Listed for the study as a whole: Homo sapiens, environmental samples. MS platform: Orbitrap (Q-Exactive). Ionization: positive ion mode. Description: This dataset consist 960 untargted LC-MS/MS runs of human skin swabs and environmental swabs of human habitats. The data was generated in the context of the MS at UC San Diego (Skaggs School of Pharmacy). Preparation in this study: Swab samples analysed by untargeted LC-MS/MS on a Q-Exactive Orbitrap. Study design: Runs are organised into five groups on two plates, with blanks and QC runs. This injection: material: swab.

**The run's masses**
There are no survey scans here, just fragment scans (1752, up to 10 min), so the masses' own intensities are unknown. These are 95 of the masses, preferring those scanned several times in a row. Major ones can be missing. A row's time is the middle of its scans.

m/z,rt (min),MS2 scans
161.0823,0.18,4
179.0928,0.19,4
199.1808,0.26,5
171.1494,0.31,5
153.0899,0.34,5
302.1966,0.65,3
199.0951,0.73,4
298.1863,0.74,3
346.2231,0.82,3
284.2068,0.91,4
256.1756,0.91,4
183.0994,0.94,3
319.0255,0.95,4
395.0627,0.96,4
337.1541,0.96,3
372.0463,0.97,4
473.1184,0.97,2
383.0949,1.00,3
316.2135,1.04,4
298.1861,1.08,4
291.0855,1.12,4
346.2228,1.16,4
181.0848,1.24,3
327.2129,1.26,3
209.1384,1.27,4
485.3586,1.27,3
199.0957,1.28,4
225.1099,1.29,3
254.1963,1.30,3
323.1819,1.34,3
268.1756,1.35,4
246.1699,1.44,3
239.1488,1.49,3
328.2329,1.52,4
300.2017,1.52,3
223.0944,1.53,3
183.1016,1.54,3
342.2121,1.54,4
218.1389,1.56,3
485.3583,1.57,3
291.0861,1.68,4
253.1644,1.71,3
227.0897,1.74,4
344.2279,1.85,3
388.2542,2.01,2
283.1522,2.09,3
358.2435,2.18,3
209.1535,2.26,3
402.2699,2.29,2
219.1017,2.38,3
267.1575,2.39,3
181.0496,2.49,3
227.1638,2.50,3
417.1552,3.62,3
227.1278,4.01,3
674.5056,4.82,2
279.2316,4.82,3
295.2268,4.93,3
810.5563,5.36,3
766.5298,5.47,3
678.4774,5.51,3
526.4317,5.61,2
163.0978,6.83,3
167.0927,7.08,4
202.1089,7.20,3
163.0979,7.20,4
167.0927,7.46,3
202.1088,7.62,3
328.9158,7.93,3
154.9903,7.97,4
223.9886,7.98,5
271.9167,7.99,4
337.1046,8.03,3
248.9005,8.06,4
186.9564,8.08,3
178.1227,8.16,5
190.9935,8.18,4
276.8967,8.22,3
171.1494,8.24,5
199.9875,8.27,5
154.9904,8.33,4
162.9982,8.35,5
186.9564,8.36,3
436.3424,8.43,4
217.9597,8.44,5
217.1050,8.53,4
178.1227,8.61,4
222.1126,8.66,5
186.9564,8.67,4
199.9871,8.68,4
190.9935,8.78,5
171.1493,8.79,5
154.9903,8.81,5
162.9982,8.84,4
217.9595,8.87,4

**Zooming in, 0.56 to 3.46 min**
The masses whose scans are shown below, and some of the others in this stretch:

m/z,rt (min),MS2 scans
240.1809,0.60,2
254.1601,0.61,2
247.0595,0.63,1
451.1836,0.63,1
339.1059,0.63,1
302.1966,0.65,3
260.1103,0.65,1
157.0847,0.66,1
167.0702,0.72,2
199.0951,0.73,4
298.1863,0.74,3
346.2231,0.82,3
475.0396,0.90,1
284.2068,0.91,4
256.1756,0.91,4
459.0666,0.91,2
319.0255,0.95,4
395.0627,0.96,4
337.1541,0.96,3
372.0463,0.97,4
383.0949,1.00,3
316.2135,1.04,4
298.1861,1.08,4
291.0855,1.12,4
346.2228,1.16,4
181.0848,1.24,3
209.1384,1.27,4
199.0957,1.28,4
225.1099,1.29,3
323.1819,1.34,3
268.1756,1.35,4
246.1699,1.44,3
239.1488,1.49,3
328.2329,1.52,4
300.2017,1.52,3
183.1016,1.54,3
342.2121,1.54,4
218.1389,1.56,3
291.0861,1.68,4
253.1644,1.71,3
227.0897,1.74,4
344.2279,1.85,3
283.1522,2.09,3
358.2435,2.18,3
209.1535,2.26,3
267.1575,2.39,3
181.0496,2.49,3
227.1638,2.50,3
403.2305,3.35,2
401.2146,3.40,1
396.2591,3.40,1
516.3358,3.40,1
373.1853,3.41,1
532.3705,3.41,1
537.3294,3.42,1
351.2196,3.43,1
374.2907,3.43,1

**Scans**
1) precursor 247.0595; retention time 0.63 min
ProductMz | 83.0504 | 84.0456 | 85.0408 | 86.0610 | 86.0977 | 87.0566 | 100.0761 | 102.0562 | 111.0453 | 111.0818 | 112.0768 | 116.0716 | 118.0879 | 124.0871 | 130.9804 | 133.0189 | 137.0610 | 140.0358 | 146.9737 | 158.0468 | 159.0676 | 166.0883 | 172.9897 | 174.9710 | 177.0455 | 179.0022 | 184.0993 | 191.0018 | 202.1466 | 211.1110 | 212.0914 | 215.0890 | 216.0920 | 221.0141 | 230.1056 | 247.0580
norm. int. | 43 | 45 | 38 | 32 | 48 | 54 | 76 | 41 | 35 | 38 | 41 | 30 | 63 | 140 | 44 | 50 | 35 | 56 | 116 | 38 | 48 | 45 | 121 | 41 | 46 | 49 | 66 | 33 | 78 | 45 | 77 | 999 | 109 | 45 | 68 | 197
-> By mass alone: 124.0871 C6H10N3+, 100.0761 C5H10NO+.

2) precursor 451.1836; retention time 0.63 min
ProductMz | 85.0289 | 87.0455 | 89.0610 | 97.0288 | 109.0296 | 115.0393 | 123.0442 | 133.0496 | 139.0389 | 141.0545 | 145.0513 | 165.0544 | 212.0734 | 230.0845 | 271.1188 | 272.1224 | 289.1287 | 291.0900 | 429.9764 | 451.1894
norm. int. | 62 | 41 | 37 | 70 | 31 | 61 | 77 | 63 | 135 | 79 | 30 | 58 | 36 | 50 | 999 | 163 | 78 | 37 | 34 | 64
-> By mass alone: 123.0442 C7H7O2+, 115.0393 C5H7O3+, 97.0288 C5H5O2+, 85.0289 C4H5O2+.

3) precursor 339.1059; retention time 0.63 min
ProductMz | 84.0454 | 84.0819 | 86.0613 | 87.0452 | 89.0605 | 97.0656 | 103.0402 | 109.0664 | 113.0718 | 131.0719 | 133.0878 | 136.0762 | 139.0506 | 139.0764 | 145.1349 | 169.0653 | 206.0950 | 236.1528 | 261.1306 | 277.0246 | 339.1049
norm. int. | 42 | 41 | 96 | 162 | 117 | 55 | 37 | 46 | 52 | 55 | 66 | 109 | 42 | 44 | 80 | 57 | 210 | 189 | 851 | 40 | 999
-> The ion is C14H20NaO8+. This scan alone may not settle the call.

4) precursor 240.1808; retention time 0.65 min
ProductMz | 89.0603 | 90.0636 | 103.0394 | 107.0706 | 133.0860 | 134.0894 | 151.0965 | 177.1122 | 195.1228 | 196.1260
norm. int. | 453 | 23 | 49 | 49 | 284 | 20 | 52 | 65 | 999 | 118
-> Likely 3,6,9,12-Tetraoxatetradecan-1-ol, CCOCCOCCOCCOCCO (C10H22O5, [M+NH4]+). Likely class: Organooxygen compounds.
Peak formulas, by exact mass: m/z 89.0603 C4H9O2+; m/z 103.0394 C4H7O3+; m/z 107.0706 C4H11O3+ (*OCCOCCO); m/z 151.0965 C6H15O4+ (*OCCOCCOCCO); m/z 195.1228 C8H19O5+
Ranked candidates for C10H22O5 [M+NH4]+: 3,6,9,12-Tetraoxatetradecan-1-ol, CCOCCOCCOCCOCCO: 73%; not listed: 27%

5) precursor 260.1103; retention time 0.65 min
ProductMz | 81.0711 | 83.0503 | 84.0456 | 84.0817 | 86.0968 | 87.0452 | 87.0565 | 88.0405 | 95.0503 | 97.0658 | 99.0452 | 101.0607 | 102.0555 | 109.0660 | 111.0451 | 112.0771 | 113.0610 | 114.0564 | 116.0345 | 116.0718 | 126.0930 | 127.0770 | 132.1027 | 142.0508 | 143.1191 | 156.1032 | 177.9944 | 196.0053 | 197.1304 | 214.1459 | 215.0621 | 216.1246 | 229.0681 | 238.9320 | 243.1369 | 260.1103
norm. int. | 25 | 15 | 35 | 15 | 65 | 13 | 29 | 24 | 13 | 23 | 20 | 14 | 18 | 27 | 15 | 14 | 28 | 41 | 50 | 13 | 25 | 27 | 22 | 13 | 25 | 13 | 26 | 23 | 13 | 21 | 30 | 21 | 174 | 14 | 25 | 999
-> Ion formula probably C9H19NNaO6+. Another ion of the same compound would help confirm this.

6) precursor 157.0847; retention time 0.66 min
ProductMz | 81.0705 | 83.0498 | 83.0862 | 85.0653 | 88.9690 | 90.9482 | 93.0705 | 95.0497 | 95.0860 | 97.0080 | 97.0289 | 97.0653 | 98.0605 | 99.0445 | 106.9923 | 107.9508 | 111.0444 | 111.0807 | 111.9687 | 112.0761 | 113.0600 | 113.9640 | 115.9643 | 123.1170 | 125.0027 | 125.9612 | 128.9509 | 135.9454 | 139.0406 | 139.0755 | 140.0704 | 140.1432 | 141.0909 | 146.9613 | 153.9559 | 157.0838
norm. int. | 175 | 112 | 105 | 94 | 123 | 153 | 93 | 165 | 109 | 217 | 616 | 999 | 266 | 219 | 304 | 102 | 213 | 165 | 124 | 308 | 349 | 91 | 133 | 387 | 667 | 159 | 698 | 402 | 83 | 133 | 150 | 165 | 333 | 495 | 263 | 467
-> Precursor loses H2O to 139.0755. By mass alone: 113.0600 C6H9O2+, 112.0761 C6H10NO+, 111.0807 C7H11O+, 111.0444 C6H7O2+, 99.0445 C5H7O2+, 98.0605 C5H8NO+, 97.0653 C6H9O+, 97.0289 C5H5O2+, 95.0860 C7H11+, 95.0497 C6H7O+, 93.0705 C7H9+, 85.0653 C5H9O+, 83.0862 C6H11+, 83.0498 C5H7O+, 81.0705 C6H9+.

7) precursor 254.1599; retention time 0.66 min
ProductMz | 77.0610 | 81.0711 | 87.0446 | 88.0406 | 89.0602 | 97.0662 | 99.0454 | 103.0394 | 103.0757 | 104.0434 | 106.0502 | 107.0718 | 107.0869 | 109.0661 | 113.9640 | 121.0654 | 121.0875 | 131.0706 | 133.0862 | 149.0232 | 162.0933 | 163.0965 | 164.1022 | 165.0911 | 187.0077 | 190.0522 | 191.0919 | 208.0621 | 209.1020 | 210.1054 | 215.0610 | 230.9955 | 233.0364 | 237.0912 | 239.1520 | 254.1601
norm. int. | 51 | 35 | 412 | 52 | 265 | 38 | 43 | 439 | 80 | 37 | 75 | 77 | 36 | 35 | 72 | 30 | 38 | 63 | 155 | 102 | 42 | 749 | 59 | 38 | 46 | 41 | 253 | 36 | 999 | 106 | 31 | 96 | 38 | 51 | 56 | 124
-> Likely formula C10H20O6 ([M+NH4]+, ion C10H24NO6+).
Peak formulas, by exact mass: m/z 87.0446 C4H7O2+; m/z 89.0602 C4H9O2+; m/z 103.0394 C4H7O3+; m/z 103.0757 C5H11O2+; m/z 131.0706 C6H11O3+; m/z 163.0965 C7H15O4+; m/z 191.0919 C8H15O5+; m/z 209.1020 C8H17O6+; m/z 254.1601 precursor

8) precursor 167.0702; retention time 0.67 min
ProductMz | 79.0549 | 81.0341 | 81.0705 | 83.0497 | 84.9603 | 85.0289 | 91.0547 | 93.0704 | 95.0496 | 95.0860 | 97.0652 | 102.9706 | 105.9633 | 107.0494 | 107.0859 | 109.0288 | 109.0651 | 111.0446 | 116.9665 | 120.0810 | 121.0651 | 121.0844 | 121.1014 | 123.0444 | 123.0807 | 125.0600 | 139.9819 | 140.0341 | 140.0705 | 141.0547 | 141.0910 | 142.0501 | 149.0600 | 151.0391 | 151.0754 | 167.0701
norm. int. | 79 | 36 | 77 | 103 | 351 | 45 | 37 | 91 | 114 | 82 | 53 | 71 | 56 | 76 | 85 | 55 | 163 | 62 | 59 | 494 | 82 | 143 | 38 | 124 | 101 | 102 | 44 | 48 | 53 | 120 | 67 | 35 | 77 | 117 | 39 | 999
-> Precursor loses C2H2O to 125.0600, CO2 to 123.0807, CH2O2 to 121.0651, C2H2O3 to 93.0704. By mass alone: 125.0600 C7H9O2+, 123.0807 C8H11O+, 123.0444 C7H7O2+, 121.0651 C8H9O+, 111.0446 C6H7O2+, 109.0651 C7H9O+, 109.0288 C6H5O2+, 107.0859 C8H11+, 107.0494 C7H7O+, 97.0652 C6H9O+, 95.0860 C7H11+, 95.0496 C6H7O+, 93.0704 C7H9+, 91.0547 C7H7+, 85.0289 C4H5O2+, 83.0497 C5H7O+, 81.0705 C6H9+, 81.0341 C5H5O+, 79.0549 C6H7+.

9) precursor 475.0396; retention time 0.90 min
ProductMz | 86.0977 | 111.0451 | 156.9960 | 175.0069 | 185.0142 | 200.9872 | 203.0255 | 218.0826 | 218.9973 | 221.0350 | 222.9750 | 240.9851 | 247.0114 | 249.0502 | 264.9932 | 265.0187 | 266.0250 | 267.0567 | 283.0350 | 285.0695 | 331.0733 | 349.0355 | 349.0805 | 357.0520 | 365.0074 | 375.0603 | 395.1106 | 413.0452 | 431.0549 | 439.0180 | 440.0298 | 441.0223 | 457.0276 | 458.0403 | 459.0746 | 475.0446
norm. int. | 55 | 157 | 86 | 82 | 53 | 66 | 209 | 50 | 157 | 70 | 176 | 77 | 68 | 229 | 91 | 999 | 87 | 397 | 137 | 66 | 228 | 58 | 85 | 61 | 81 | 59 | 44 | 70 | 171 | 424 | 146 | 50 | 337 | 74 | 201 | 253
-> Precursor loses 2 H2O to 439.0180.

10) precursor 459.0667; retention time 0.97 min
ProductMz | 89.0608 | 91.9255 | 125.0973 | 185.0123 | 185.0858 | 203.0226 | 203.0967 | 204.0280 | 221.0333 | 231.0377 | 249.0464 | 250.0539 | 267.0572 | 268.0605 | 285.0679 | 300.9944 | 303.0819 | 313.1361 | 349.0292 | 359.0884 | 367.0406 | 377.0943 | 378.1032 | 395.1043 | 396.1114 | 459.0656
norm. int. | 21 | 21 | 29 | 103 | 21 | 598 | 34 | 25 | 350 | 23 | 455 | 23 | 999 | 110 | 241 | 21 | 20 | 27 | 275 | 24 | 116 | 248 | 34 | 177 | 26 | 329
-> Ranked ion formulas (unconfirmed): C12H21N4O11P2+ 0.17.

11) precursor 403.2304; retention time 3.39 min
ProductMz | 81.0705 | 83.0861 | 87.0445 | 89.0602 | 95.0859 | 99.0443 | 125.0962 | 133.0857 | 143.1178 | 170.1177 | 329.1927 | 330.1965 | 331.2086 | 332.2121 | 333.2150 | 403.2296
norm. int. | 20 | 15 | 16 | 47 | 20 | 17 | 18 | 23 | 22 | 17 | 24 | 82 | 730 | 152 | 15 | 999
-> Ion formula probably C18H36NaO8+.
Peak formulas, by exact mass: m/z 89.0602 C4H9O2+; m/z 331.2086 C15H32NaO6+; m/z 403.2296 precursor

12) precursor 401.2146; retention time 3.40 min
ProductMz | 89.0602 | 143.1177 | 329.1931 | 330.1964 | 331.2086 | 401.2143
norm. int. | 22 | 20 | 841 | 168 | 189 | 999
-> Ion formula probably C18H34NaO8+.
Peak formulas, by exact mass: m/z 329.1931 C15H30NaO6+; m/z 331.2086 C15H32NaO6+; m/z 401.2143 precursor

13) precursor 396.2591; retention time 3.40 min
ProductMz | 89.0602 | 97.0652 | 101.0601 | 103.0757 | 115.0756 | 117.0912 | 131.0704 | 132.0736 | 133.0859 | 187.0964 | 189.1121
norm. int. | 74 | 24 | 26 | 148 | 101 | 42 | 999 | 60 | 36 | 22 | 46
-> Ion formula probably C18H38NO8+.
Peak formulas, by exact mass: m/z 89.0602 C4H9O2+; m/z 103.0757 C5H11O2+; m/z 115.0756 C6H11O2+; m/z 117.0912 C6H13O2+; m/z 131.0704 C6H11O3+; m/z 189.1121 C9H17O4+

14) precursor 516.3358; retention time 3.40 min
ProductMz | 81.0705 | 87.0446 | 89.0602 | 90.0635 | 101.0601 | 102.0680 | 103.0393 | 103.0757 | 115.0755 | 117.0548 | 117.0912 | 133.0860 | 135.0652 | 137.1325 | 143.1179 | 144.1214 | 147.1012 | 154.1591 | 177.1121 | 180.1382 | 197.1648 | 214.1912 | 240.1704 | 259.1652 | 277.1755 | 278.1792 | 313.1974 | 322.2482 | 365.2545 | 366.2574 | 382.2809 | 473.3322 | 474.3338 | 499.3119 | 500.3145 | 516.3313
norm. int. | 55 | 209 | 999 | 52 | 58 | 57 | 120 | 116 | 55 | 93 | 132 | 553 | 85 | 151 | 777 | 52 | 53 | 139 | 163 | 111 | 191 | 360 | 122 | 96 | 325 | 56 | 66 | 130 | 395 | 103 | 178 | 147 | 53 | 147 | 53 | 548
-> Precursor loses NH3 to 499.3119, HNCO to 473.3322. By mass alone: 154.1591 C10H20N+, 137.1325 C10H17+, 117.0912 C6H13O2+, 117.0548 C5H9O3+, 115.0755 C6H11O2+, 103.0757 C5H11O2+, 103.0393 C4H7O3+, 101.0601 C5H9O2+, 89.0602 C4H9O2+, 87.0446 C4H7O2+, 81.0705 C6H9+. Possible markers: 89.0602 (polyethylene glycol unit).

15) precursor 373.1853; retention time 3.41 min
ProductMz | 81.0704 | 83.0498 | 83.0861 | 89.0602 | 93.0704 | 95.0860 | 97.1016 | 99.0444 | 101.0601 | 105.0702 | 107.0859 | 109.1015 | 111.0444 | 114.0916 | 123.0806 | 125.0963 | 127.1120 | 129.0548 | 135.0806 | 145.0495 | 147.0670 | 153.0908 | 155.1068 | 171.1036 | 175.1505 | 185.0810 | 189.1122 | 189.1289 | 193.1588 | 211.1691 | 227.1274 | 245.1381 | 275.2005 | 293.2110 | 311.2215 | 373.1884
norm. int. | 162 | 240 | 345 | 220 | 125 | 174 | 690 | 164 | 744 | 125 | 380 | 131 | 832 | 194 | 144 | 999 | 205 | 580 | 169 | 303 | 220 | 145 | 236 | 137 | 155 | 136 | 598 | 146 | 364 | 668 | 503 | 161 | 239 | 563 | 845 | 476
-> Likely formula C18H28O8 ([M+H]+, ion C18H29O8+). This scan alone may not settle the call.
Peak formulas, by exact mass: m/z 81.0704 C6H9+; m/z 83.0498 C5H7O+; m/z 83.0861 C6H11+; m/z 89.0602 C4H9O2+; m/z 93.0704 C7H9+; m/z 95.0860 C7H11+; m/z 97.1016 C7H13+; m/z 99.0444 C5H7O2+; m/z 101.0601 C5H9O2+; m/z 105.0702 C8H9+; m/z 107.0859 C8H11+; m/z 109.1015 C8H13+; m/z 111.0444 C6H7O2+; m/z 123.0806 C8H11O+; m/z 125.0963 C8H13O+; m/z 127.1120 C8H15O+; m/z 129.0548 C6H9O3+; m/z 135.0806 C9H11O+; m/z 145.0495 C6H9O4+; m/z 153.0908 C9H13O2+; m/z 155.1068 C9H15O2+; m/z 185.0810 C9H13O4+; m/z 189.1122 C9H17O4+; m/z 193.1588 C13H21O+; m/z 211.1691 C13H23O2+; m/z 227.1274 C12H19O4+; m/z 245.1381 C12H21O5+; m/z 373.1884 precursor

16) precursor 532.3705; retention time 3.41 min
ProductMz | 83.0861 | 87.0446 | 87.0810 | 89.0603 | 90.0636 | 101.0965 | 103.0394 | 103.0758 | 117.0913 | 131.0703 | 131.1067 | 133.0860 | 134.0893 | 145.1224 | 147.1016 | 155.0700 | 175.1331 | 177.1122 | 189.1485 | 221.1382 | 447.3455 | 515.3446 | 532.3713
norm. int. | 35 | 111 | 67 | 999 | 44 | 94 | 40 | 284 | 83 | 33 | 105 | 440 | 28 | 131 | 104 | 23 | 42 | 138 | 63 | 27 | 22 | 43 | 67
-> Ion formula probably C24H54NO11+. This scan alone may not settle the call.
Peak formulas, by exact mass: m/z 87.0446 C4H7O2+; m/z 87.0810 C5H11O+; m/z 89.0603 C4H9O2+; m/z 101.0965 C6H13O+; m/z 103.0758 C5H11O2+; m/z 117.0913 C6H13O2+; m/z 131.1067 C7H15O2+; m/z 145.1224 C8H17O2+; m/z 147.1016 C7H15O3+; m/z 175.1331 C9H19O3+; m/z 189.1485 C10H21O3+; m/z 515.3446 C24H51O11+; m/z 532.3713 precursor

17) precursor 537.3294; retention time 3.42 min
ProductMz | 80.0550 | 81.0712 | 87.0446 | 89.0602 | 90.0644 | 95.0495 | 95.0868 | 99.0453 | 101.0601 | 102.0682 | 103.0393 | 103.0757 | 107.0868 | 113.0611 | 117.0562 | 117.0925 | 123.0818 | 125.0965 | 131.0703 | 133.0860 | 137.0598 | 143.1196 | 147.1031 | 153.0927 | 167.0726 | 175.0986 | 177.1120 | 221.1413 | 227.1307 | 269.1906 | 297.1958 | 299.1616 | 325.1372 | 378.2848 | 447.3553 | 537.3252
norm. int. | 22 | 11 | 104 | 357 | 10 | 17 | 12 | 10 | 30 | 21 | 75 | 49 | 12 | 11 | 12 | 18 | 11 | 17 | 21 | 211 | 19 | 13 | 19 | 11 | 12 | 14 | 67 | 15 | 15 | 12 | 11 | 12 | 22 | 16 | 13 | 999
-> By mass alone: 103.0757 C5H11O2+, 103.0393 C4H7O3+, 101.0601 C5H9O2+, 89.0602 C4H9O2+, 87.0446 C4H7O2+. Possible markers: 89.0602 (polyethylene glycol unit).

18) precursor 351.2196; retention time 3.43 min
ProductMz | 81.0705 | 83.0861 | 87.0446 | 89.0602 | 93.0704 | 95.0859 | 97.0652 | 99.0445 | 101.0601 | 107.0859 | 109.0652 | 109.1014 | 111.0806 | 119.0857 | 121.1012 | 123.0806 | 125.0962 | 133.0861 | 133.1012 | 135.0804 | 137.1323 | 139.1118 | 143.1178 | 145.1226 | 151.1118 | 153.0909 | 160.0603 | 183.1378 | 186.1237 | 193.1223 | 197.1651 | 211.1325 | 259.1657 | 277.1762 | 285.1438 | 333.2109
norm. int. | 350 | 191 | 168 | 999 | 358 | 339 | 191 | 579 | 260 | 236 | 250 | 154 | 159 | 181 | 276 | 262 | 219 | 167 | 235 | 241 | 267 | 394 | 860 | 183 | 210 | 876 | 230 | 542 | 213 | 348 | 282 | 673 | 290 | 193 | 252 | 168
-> Precursor loses H2O to 333.2109. By mass alone: 145.1226 C8H17O2+, 137.1323 C10H17+, 125.0962 C8H13O+, 121.1012 C9H13+, 119.0857 C9H11+, 111.0806 C7H11O+, 109.1014 C8H13+, 109.0652 C7H9O+, 107.0859 C8H11+, 101.0601 C5H9O2+, 99.0445 C5H7O2+, 97.0652 C6H9O+, 95.0859 C7H11+, 93.0704 C7H9+, 89.0602 C4H9O2+, 87.0446 C4H7O2+, 83.0861 C6H11+, 81.0705 C6H9+. Possible markers: 89.0602 (polyethylene glycol unit).

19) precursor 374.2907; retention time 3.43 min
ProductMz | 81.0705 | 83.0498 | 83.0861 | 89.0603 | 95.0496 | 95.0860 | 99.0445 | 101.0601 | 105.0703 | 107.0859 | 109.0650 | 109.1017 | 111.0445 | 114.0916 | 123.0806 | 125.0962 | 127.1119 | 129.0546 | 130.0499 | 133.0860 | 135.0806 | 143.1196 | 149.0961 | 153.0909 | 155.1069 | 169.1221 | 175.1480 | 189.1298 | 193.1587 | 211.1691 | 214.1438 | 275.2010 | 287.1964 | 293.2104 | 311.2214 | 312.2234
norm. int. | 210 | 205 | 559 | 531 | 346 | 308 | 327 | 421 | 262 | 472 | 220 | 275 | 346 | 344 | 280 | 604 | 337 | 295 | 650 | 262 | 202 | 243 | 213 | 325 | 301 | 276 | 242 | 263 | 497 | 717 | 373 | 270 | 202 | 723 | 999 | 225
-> Ion formula probably C20H40NO5+.
Peak formulas, by exact mass: m/z 81.0705 C6H9+; m/z 83.0498 C5H7O+; m/z 83.0861 C6H11+; m/z 95.0496 C6H7O+; m/z 95.0860 C7H11+; m/z 99.0445 C5H7O2+; m/z 101.0601 C5H9O2+; m/z 105.0703 C8H9+; m/z 107.0859 C8H11+; m/z 109.0650 C7H9O+; m/z 109.1017 C8H13+; m/z 111.0445 C6H7O2+; m/z 114.0916 C6H12NO+; m/z 123.0806 C8H11O+; m/z 125.0962 C8H13O+; m/z 127.1119 C8H15O+; m/z 129.0546 C6H9O3+; m/z 130.0499 C5H8NO3+; m/z 135.0806 C9H11O+; m/z 149.0961 C10H13O+; m/z 153.0909 C9H13O2+; m/z 155.1069 C9H15O2+; m/z 169.1221 C10H17O2+; m/z 175.1480 C13H19+; m/z 193.1587 C13H21O+; m/z 211.1691 C13H23O2+; m/z 214.1438 C11H20NO3+; m/z 275.2010 C18H27O2+; m/z 293.2104 C18H29O3+; m/z 311.2214 C18H31O4+

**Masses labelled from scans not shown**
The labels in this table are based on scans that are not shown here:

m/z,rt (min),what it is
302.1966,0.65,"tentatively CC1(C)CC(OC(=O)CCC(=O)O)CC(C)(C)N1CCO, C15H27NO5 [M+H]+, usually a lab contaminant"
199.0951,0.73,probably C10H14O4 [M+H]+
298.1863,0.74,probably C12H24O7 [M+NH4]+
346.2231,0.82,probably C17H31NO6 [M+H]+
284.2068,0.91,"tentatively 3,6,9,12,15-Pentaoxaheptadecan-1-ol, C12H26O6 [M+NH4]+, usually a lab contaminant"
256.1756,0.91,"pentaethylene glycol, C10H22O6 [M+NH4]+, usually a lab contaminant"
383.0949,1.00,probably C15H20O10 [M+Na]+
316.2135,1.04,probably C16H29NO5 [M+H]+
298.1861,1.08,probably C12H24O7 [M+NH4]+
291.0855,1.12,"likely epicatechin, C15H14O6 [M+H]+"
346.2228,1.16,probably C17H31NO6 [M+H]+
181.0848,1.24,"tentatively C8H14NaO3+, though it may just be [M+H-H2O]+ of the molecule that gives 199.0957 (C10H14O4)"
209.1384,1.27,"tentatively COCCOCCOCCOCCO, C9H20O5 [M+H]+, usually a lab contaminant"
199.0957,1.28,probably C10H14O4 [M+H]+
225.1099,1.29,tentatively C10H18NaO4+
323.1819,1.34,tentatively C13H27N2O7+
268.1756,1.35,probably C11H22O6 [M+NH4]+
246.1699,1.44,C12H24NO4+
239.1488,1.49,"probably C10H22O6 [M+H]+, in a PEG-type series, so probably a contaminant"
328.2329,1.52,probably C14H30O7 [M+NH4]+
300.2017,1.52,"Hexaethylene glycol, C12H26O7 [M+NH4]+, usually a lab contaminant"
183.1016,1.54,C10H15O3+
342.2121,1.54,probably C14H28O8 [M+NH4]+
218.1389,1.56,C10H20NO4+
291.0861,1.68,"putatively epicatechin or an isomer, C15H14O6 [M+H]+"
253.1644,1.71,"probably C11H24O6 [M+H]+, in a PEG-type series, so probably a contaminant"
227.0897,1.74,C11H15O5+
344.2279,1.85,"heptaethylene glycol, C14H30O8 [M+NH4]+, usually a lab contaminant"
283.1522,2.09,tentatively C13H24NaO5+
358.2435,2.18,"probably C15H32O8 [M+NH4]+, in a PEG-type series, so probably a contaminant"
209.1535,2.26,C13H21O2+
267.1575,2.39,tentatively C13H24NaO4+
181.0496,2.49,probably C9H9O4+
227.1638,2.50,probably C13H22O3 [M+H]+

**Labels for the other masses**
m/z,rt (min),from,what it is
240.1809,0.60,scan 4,"likely 3,6,9,12-Tetraoxatetradecan-1-ol, C10H22O5 [M+NH4]+, usually a lab contaminant"
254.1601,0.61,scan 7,probably C10H20O6 [M+NH4]+
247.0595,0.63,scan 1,unlabelled
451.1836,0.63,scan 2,unlabelled
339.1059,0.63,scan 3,probably C14H20NaO8+
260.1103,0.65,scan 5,tentatively C9H19NNaO6+
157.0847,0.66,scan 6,unlabelled
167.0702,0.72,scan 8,unlabelled
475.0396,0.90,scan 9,unlabelled
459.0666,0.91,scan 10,unlabelled
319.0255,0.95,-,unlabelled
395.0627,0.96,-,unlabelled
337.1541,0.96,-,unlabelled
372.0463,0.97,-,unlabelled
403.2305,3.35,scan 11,tentatively C18H36NaO8+
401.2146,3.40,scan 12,tentatively C18H34NaO8+
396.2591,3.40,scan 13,tentatively C18H38NO8+
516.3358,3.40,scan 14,unlabelled
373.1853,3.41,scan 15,probably C18H28O8 [M+H]+
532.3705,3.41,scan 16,"tentatively C24H54NO11+, in a PEG-type series, so probably a contaminant"
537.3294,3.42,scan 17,unlabelled
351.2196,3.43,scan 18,unlabelled
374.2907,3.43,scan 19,tentatively C20H40NO5+